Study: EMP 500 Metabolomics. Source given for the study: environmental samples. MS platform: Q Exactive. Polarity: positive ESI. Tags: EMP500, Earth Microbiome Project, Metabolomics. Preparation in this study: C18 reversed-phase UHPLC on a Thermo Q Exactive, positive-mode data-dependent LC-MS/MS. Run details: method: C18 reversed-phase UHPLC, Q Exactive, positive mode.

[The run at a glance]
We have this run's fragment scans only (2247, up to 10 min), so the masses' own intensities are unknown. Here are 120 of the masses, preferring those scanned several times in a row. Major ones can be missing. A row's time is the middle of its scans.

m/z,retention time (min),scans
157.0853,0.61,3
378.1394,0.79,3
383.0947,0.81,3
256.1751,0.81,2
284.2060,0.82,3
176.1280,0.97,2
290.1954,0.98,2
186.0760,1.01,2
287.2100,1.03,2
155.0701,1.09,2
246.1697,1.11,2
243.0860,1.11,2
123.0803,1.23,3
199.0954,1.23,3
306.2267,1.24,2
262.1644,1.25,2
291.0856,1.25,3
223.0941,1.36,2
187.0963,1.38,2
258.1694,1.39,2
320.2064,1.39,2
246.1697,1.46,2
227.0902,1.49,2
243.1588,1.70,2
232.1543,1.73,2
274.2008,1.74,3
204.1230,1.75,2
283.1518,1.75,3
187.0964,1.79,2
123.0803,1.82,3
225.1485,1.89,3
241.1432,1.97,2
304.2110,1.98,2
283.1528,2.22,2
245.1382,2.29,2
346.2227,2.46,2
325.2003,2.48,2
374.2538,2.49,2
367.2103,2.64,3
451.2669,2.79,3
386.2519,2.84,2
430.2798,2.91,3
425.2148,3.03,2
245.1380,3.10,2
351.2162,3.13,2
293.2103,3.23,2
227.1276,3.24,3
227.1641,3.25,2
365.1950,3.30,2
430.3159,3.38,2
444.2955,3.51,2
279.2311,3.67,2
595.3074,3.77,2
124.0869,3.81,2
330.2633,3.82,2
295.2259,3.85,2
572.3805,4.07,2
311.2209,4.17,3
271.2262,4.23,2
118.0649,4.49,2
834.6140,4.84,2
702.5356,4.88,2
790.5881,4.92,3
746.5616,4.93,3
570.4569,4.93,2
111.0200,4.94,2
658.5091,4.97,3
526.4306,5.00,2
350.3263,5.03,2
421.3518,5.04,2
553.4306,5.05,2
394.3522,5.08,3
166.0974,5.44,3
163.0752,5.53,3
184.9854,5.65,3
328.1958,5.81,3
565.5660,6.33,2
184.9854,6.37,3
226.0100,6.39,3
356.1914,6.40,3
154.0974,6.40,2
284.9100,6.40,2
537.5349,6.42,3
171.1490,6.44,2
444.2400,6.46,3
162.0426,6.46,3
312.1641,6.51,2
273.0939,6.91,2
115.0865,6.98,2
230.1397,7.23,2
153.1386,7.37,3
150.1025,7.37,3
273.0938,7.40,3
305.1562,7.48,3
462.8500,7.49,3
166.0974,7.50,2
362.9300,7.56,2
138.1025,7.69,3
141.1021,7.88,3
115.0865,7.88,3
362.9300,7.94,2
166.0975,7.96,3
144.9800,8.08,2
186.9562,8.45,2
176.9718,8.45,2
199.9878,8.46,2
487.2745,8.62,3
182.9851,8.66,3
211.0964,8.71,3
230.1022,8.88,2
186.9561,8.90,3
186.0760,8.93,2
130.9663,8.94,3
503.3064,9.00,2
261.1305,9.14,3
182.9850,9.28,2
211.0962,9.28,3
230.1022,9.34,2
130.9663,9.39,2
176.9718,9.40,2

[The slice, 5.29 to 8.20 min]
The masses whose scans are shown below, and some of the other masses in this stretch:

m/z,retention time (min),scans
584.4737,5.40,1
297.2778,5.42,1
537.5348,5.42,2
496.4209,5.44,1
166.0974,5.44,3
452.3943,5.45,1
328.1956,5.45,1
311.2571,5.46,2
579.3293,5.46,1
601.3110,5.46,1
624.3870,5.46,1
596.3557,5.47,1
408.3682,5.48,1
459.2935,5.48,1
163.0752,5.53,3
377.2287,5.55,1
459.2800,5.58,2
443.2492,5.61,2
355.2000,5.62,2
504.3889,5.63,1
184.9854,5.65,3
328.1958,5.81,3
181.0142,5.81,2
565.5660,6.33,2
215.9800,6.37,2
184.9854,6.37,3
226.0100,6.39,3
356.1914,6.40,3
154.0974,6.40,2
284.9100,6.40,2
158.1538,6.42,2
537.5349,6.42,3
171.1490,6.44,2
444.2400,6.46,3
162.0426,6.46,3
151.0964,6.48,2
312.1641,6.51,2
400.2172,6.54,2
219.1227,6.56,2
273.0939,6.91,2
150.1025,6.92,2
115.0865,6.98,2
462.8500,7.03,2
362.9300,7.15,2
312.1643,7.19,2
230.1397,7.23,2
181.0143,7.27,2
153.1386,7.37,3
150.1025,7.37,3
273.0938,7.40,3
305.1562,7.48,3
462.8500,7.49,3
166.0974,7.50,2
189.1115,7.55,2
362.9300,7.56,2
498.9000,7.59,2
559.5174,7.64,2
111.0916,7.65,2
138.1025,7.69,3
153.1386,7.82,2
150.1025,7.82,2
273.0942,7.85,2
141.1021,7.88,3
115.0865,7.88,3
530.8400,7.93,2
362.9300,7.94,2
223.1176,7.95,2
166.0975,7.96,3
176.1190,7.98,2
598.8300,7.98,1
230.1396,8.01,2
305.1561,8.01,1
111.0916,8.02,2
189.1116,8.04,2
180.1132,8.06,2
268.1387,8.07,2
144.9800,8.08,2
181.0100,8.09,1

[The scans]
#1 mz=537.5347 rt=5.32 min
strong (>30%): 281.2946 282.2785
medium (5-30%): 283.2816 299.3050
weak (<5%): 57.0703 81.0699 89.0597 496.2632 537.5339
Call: [M+H]+ of C34H68N2O2; a weak lead is N-[2-(hexadecanoylamino)ethyl]hexadecanamide, CCCCCCCCCCCCCCCC(=O)NCCNC(=O)CCCCCCCCCCCCCCC or something close to it. Likely class: Fatty Acyls.
Peaks: 281.2946 C18H37N2+ | 282.2785 C18H36NO+ | 299.3050 C18H39N2O+ | 537.5339 C34H69N2O2+ precursor

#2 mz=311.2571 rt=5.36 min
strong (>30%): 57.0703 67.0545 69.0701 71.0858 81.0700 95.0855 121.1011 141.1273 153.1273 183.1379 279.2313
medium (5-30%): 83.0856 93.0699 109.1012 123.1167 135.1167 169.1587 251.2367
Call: Likely formula C19H34O3 ([M+H]+, ion C19H35O3+).
Peaks: 57.0703 C4H9+ | 67.0545 C5H7+ | 69.0701 C5H9+ | 71.0858 C5H11+ | 81.0700 C6H9+ | 83.0856 C6H11+ | 93.0699 C7H9+ | 95.0855 C7H11+ | 109.1012 C8H13+ | 121.1011 C9H13+ | 123.1167 C9H15+ | 135.1167 C10H15+ | 141.1273 C9H17O+ | 153.1273 C10H17O+ | 169.1587 C11H21O+ | 183.1379 C11H19O2+ | 251.2367 C17H31O+ | 279.2313 C18H31O2+

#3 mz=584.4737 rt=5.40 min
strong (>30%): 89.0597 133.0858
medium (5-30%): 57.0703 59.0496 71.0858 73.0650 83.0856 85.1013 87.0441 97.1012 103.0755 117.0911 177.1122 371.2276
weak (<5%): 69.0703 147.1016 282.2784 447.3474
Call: [M+NH4]+ of C30H62O9; a weak lead is CCCCCCCCCCCCCCOCCOCCOCCOCCOCCOCCOCCOCCO or something close to it. Likely class: Organooxygen compounds.
Peaks: 57.0703 C4H9+ | 59.0496 C3H7O+ | 71.0858 C5H11+ | 73.0650 C4H9O+ | 83.0856 C6H11+ | 85.1013 C6H13+ | 87.0441 C4H7O2+ | 89.0597 C4H9O2+ | 97.1012 C7H13+ | 103.0755 C5H11O2+ | 117.0911 C6H13O2+ | 133.0858 C6H13O3+ | 147.1016 C7H15O3+ | 177.1122 C8H17O4+ | 282.2784 C18H36NO+ | 371.2276 C16H35O9+

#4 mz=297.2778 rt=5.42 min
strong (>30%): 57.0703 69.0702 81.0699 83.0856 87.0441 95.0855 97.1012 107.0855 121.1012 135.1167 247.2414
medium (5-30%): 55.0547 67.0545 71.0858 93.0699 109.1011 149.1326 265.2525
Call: Tentatively the lipid FA 18:1 methyl ester (C19H36O2, [M+H]+).
Peaks: 55.0547 C4H7+ | 57.0703 C4H9+ | 67.0545 C5H7+ | 69.0702 C5H9+ | 71.0858 C5H11+ | 81.0699 C6H9+ | 83.0856 C6H11+ | 87.0441 C4H7O2+ | 93.0699 C7H9+ | 95.0855 C7H11+ | 97.1012 C7H13+ | 107.0855 C8H11+ | 109.1011 C8H13+ | 121.1012 C9H13+ | 135.1167 C10H15+ | 149.1326 C11H17+ | 247.2414 C18H31+ | 265.2525 C18H33O+

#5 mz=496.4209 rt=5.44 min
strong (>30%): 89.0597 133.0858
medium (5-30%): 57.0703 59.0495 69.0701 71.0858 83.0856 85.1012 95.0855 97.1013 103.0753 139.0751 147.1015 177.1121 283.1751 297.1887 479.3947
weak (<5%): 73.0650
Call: [M+NH4]+ of C26H54O7; a weak lead is 3,6,9,12,15,18-Hexaoxadotriacontan-1-ol, CCCCCCCCCCCCCCOCCOCCOCCOCCOCCOCCO or something close to it. Likely class: Organooxygen compounds.
Peaks: 57.0703 C4H9+ | 59.0495 C3H7O+ | 69.0701 C5H9+ | 71.0858 C5H11+ | 73.0650 C4H9O+ | 83.0856 C6H11+ | 85.1012 C6H13+ | 95.0855 C7H11+ | 97.1013 C7H13+ | 103.0753 C5H11O2+ | 139.0751 C8H11O2+ | 147.1015 C7H15O3+ | 283.1751 C12H27O7+ | 479.3947 C26H55O7+

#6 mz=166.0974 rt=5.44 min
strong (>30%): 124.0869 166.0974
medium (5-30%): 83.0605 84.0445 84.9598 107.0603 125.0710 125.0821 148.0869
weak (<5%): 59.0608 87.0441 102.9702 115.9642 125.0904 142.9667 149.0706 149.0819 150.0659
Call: Likely formula C8H11N3O ([M+H]+, ion C8H12N3O+).
Peaks: 83.0605 C4H7N2+ | 84.0445 C4H6NO+ | 107.0603 C6H7N2+ | 124.0869 C6H10N3+ | 125.0710 C6H9N2O+ | 148.0869 C8H10N3+ | 166.0974 C8H12N3O+ precursor
Structure candidates for C8H11N3O [M+H]+, most likely first: 9% N-(2,5-dimethylpyrimidin-4-yl)acetamide, CC(=O)Nc1nc(C)ncc1C (in silico) | 4% CC(=O)Nc1cnc(C)nc1C (in silico) | 4% CC(=O)Nc1nc(C)cnc1C (in silico) | 83% none of these

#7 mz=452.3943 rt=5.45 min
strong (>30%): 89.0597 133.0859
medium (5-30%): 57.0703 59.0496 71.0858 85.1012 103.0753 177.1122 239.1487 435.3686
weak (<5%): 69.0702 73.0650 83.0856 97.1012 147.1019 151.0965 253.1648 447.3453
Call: [M+NH4]+ of C24H50O6; a weak lead is CCCCCCCCCCCCCCOCCOCCOCCOCCOCCO or something close to it. Likely class: Organooxygen compounds.
Peaks: 57.0703 C4H9+ | 59.0496 C3H7O+ | 71.0858 C5H11+ | 73.0650 C4H9O+ | 85.1012 C6H13+ | 97.1012 C7H13+ | 103.0753 C5H11O2+ | 151.0965 C6H15O4+ | 239.1487 C10H23O6+ | 435.3686 C24H51O6+

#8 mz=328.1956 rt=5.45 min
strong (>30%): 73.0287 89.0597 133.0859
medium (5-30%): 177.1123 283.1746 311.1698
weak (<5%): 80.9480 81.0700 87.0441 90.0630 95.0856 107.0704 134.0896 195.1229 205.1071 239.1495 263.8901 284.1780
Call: Likely O=COCCOCCOCCOCCOCCOCCO (C13H26O8, [M+NH4]+). Likely class: Carboxylic acids and derivatives.
Peaks: 73.0287 C3H5O2+ | 89.0597 C4H9O2+ from *CCOCCO | 133.0859 C6H13O3+ from *CCOCCOCCO | 177.1123 C8H17O4+ from *CCOCCOCCOCCO | 283.1746 C12H27O7+ | 311.1698 C13H27O8+
Structure candidates for C13H26O8 [M+NH4]+, most likely first: 75% O=COCCOCCOCCOCCOCCOCCO | 25% none of these

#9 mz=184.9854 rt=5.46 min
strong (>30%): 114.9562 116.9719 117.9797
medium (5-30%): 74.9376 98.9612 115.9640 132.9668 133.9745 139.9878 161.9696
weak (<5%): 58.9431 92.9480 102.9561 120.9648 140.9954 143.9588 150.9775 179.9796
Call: Likely inorganic or metal-containing ion.

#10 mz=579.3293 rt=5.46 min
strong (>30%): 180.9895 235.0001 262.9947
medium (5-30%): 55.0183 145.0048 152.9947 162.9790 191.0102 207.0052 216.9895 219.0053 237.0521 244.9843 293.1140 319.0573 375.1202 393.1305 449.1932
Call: Ion formula probably C28H52O10P+.
Peaks: 55.0183 C3H3O+ | 145.0048 C5H6O3P+ | 152.9947 C3H6O5P+ | 162.9790 C4H4O5P+ | 180.9895 C4H6O6P+ | 191.0102 C6H8O5P+ | 207.0052 C6H8O6P+ | 216.9895 C7H6O6P+ | 219.0053 C7H8O6P+ | 235.0001 C7H8O7P+ | 237.0521 C8H14O6P+ | 244.9843 C8H6O7P+ | 262.9947 C8H8O8P+ | 293.1140 C12H22O6P+ | 393.1305 C16H26O9P+ | 449.1932 C20H34O9P+

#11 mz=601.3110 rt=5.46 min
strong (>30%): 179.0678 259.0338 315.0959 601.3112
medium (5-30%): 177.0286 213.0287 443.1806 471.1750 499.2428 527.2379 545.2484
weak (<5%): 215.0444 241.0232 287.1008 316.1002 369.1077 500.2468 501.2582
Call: Likely formula C28H51O10P ([M+Na]+, ion C28H51NaO10P+).
Peaks: 177.0286 C4H11NaO4P+ | 179.0678 C8H12NaO3+ | 213.0287 C7H11NaO4P+ | 215.0444 C7H13NaO4P+ | 241.0232 C8H11NaO5P+ | 259.0338 C8H13NaO6P+ | 287.1008 C11H21NaO5P+ | 315.0959 C12H21NaO6P+ | 369.1077 C15H23NaO7P+ | 443.1806 C19H33NaO8P+ | 471.1750 C20H33NaO9P+ | 499.2428 C23H41NaO8P+ | 527.2379 C24H41NaO9P+ | 545.2484 C24H43NaO10P+ | 601.3112 C28H51NaO10P+ precursor

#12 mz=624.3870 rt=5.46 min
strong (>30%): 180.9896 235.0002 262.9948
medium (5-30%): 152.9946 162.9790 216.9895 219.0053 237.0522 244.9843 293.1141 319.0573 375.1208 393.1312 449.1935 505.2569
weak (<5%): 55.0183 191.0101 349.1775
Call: Ion formula probably C30H59NO10P+.
Peaks: 152.9946 C3H6O5P+ | 162.9790 C4H4O5P+ | 180.9896 C4H6O6P+ | 191.0101 C6H8O5P+ | 216.9895 C7H6O6P+ | 219.0053 C7H8O6P+ | 235.0002 C7H8O7P+ | 237.0522 C8H14O6P+ | 244.9843 C8H6O7P+ | 262.9948 C8H8O8P+ | 293.1141 C12H22O6P+ | 319.0573 C12H16O8P+

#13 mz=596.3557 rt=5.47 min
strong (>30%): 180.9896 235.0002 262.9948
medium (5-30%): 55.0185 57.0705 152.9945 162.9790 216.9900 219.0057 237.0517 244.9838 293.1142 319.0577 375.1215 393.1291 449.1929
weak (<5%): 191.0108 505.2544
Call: Elutes with scan 11, and the two masses fit one molecule, C28H51O10P, as [M+Na]+ there and [M+NH4]+ here. That would make the ion C28H55NO10P+.
Peaks: 55.0185 C3H3O+ | 57.0705 C4H9+ | 152.9945 C3H6O5P+ | 162.9790 C4H4O5P+ | 180.9896 C4H6O6P+ | 216.9900 C7H6O6P+ | 219.0057 C7H8O6P+ | 235.0002 C7H8O7P+ | 237.0517 C8H14O6P+ | 244.9838 C8H6O7P+ | 262.9948 C8H8O8P+ | 293.1142 C12H22O6P+ | 319.0577 C12H16O8P+

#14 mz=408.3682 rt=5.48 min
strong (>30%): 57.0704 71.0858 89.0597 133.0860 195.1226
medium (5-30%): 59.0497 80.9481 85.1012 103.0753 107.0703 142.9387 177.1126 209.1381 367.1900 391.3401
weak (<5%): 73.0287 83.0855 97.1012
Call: [M+NH4]+ of C22H46O5; a weak lead is 2-[2-[2-(2-tetradecoxyethoxy)ethoxy]ethoxy]ethanol, CCCCCCCCCCCCCCOCCOCCOCCOCCO or something close to it. Likely class: Organooxygen compounds.
Peaks: 57.0704 C4H9+ | 59.0497 C3H7O+ | 71.0858 C5H11+ | 85.1012 C6H13+ | 103.0753 C5H11O2+ | 107.0703 C4H11O3+ | 195.1226 C8H19O5+ | 209.1381 C9H21O5+ | 391.3401 C22H47O5+

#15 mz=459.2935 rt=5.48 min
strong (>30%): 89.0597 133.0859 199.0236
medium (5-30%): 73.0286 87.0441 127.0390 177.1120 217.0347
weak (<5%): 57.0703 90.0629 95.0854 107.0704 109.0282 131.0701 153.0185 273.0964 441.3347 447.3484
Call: By mass alone: 133.0859 C6H13O3+, 127.0390 C6H7O3+, 89.0597 C4H9O2+, 87.0441 C4H7O2+, 73.0286 C3H5O2+. No formula scored well. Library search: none.

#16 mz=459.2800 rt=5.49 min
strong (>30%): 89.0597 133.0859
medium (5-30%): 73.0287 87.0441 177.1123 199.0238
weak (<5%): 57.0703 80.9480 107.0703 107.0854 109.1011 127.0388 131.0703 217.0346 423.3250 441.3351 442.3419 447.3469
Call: Tentatively decaethylene glycol, OCCOCCOCCOCCOCCOCCOCCOCCOCCOCCO (C20H42O11, [M+H]+). Likely class: Organooxygen compounds.
Peaks: 73.0287 C3H5O2+ | 87.0441 C4H7O2+ | 89.0597 C4H9O2+ | 133.0859 C6H13O3+ | 177.1123 C8H17O4+ | 199.0238 C8H7O6+
Structure candidates for C20H42O11 [M+H]+, most likely first: 66% decaethylene glycol, OCCOCCOCCOCCOCCOCCOCCOCCOCCOCCO | 34% none of these

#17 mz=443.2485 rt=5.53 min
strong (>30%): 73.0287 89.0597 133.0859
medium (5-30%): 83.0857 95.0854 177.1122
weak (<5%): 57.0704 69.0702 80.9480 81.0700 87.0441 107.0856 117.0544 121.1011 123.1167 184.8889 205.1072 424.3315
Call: Likely formula C19H38O11 ([M+H]+, ion C19H39O11+).
Peaks: 73.0287 C3H5O2+ | 81.0700 C6H9+ | 83.0857 C6H11+ | 87.0441 C4H7O2+ | 89.0597 C4H9O2+ | 95.0854 C7H11+ | 133.0859 C6H13O3+ | 177.1122 C8H17O4+
Structure candidates for C19H38O11 [M+H]+, most likely first: 17% O=COCCOCCOCCOCCOCCOCCOCCOCCOCCO (in silico) | 5% O=C(O)CCOCCOCCOCCOCCOCCOCCOCCOCCO | 78% none of these

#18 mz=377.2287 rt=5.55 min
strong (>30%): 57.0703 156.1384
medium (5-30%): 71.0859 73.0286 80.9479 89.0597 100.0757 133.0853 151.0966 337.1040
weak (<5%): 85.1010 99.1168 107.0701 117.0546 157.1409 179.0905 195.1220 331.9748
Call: By mass alone: 156.1384 C9H18NO+, 100.0757 C5H10NO+, 89.0597 C4H9O2+, 73.0286 C3H5O2+, 71.0859 C5H11+, 57.0703 C4H9+. Candidate ion formulas, none certain: C17H33N2O7+, score 0.25. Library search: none.

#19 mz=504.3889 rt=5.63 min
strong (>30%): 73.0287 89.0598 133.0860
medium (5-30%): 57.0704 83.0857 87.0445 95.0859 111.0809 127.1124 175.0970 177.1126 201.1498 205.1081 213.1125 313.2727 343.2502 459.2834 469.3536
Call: Ion formula probably C27H54NO7+.
Peaks: 57.0704 C4H9+ | 73.0287 C3H5O2+ | 83.0857 C6H11+ | 87.0445 C4H7O2+ | 95.0859 C7H11+ | 111.0809 C7H11O+ | 127.1124 C8H15O+ | 175.0970 C8H15O4+ | 213.1125 C11H17O4+ | 313.2727 C19H37O3+ | 469.3536 C27H49O6+

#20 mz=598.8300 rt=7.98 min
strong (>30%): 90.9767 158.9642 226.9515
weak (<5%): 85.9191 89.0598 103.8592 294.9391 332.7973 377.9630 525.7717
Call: Likely inorganic or metal-containing ion.

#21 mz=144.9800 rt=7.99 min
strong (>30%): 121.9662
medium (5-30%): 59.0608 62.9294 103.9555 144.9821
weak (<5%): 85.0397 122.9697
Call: Likely inorganic or metal-containing ion. A better scan would help confirm this.

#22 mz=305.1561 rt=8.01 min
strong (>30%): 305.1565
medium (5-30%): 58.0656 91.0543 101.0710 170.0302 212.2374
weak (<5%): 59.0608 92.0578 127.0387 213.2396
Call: Ion formula probably C12H26NaO7+. Another ion of the same compound would help confirm this.

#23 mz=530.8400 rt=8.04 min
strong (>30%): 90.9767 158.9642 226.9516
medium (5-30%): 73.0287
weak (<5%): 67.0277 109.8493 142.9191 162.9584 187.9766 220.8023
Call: Likely salt cluster ion: C5H9O12Cl2Na7K+.

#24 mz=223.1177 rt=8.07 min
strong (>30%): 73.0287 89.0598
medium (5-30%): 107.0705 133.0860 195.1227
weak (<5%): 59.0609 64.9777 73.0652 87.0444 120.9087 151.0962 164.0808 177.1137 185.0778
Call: Tentatively 2-[2-[2-(2-hydroxyethoxy)ethoxy]ethoxy]ethyl formate, O=COCCOCCOCCOCCO (C9H18O6, [M+H]+). Likely class: Carboxylic acids and derivatives.
Peaks: 73.0287 C3H5O2+ | 89.0598 C4H9O2+ | 107.0705 C4H11O3+ | 133.0860 C6H13O3+ | 195.1227 C8H19O5+
Structure candidates for C9H18O6 [M+H]+, most likely first: 54% 2-[2-[2-(2-hydroxyethoxy)ethoxy]ethoxy]ethyl formate, O=COCCOCCOCCOCCO | 46% none of these

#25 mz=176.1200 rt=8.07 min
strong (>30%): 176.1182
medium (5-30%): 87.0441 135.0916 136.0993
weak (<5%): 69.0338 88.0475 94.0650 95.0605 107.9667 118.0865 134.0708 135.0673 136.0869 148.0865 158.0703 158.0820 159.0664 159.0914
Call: Ion formula probably C10H14N3+.

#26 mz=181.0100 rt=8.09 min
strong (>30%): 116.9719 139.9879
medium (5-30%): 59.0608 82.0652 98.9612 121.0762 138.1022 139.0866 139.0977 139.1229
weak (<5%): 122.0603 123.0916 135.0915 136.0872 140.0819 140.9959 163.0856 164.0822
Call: Likely inorganic or metal-containing ion. A better scan would help confirm this.

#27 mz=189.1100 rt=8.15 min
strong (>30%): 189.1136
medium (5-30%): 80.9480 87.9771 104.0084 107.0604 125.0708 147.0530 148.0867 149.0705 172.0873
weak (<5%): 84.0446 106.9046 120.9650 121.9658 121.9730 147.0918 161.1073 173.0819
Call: By mass alone: 107.0604 C6H7N2+. No formula scored well. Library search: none.

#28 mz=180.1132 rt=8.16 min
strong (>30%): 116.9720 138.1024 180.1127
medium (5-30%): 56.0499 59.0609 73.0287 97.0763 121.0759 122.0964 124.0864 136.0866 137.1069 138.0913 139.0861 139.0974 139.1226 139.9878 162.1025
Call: Ion formula probably C9H14N3O+.
Peaks: 56.0499 C3H6N+ | 59.0609 C2H7N2+ | 97.0763 C5H9N2+ | 121.0759 C7H9N2+ | 122.0964 C8H12N+ | 124.0864 C6H10N3+ | 136.0866 C7H10N3+ | 137.1069 C8H13N2+ | 138.0913 C8H12NO+ | 138.1024 C7H12N3+ | 139.0861 C7H11N2O+ | 162.1025 C9H12N3+ | 180.1127 C9H14N3O+ precursor

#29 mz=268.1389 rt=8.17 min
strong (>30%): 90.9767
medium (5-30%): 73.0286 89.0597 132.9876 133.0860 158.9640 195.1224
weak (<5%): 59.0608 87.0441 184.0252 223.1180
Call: By mass alone: 133.0860 C6H13O3+, 89.0597 C4H9O2+, 73.0286 C3H5O2+. No formula scored well. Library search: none.

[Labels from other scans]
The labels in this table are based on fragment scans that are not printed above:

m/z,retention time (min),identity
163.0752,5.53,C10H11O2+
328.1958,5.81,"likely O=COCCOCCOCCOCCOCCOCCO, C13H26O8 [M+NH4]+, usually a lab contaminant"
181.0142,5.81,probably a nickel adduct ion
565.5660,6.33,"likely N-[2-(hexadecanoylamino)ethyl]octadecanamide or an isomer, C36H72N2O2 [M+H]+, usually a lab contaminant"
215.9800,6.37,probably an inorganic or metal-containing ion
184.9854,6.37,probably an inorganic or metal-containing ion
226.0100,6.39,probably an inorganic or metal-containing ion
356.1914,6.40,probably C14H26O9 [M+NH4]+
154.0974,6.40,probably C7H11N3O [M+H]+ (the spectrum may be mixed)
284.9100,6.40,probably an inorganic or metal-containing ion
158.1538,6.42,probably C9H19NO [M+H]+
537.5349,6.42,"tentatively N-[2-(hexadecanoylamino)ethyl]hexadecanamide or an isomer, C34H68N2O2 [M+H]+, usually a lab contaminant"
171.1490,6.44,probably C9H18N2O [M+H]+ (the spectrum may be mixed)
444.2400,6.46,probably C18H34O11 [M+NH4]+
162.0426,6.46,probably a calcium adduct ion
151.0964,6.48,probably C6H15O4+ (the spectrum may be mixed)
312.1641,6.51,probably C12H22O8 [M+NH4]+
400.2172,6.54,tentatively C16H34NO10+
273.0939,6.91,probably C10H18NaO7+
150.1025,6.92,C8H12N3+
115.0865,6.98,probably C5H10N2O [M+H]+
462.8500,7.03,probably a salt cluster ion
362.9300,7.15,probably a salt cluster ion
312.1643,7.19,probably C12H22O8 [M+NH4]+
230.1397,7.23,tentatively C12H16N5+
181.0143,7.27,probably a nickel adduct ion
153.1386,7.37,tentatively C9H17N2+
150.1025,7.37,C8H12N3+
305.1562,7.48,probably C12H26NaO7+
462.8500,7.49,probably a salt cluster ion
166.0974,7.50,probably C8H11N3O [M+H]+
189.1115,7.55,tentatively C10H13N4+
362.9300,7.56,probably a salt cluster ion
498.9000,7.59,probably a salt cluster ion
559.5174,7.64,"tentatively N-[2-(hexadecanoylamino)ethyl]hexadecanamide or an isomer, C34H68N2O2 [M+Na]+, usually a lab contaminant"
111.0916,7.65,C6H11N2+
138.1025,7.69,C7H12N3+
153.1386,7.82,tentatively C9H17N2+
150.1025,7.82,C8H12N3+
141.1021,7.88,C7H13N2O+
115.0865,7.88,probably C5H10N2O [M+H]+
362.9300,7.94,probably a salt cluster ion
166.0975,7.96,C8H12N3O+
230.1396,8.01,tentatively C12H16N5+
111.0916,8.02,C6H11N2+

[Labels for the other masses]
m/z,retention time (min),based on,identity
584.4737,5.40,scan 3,"tentatively CCCCCCCCCCCCCCOCCOCCOCCOCCOCCOCCOCCOCCO or an isomer, C30H62O9 [M+NH4]+, usually a lab contaminant"
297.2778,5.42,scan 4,"tentatively FA 18:1 methyl ester, C19H36O2 [M+H]+"
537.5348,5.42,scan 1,"tentatively N-[2-(hexadecanoylamino)ethyl]hexadecanamide or an isomer, C34H68N2O2 [M+H]+, usually a lab contaminant"
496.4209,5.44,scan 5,"tentatively 3,6,9,12,15,18-Hexaoxadotriacontan-1-ol or an isomer, C26H54O7 [M+NH4]+, usually a lab contaminant"
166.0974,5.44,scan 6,probably C8H11N3O [M+H]+
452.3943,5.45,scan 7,"tentatively CCCCCCCCCCCCCCOCCOCCOCCOCCOCCO or an isomer, C24H50O6 [M+NH4]+, usually a lab contaminant"
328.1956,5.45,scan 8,"likely O=COCCOCCOCCOCCOCCOCCO, C13H26O8 [M+NH4]+, usually a lab contaminant"
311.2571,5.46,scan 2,probably C19H34O3 [M+H]+
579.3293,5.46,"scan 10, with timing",probably [M+H]+ of the molecule that gives 601.3110 (C28H51O10P)
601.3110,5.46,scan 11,probably C28H51O10P [M+Na]+
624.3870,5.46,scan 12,tentatively C30H59NO10P+
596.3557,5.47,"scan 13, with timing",probably [M+NH4]+ of the molecule that gives 601.3110 (C28H51O10P)
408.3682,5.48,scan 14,"tentatively 2-[2-[2-(2-tetradecoxyethoxy)ethoxy]ethoxy]ethanol or an isomer, C22H46O5 [M+NH4]+, usually a lab contaminant"
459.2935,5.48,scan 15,unlabelled
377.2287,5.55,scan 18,unlabelled
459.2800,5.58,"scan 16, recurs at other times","tentatively decaethylene glycol, C20H42O11 [M+H]+, usually a lab contaminant (perhaps background, or a peak's tail)"
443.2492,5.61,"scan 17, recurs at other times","probably C19H38O11 [M+H]+ (perhaps background, or a peak's tail)"
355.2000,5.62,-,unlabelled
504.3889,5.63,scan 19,tentatively C27H54NO7+
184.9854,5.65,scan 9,probably an inorganic or metal-containing ion
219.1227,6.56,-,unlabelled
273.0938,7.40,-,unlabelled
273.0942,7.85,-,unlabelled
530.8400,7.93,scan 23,probably a salt cluster ion
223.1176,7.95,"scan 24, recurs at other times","tentatively 2-[2-[2-(2-hydroxyethoxy)ethoxy]ethoxy]ethyl formate, C9H18O6 [M+H]+, usually a lab contaminant (perhaps background, or a peak's tail)"
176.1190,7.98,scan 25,tentatively C10H14N3+
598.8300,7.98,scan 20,probably an inorganic or metal-containing ion
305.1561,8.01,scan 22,tentatively C12H26NaO7+
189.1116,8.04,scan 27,unlabelled
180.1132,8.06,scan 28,tentatively C9H14N3O+
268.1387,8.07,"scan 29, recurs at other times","unlabelled (perhaps background, or a peak's tail)"
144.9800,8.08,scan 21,probably an inorganic or metal-containing ion
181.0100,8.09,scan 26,probably an inorganic or metal-containing ion

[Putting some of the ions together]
- At 5.46 min, 3 masses probably come from one molecule, C28H51O10P: 601.3110 [M+Na]+, 579.3293 [M+H]+ and 596.3557 [M+NH4]+.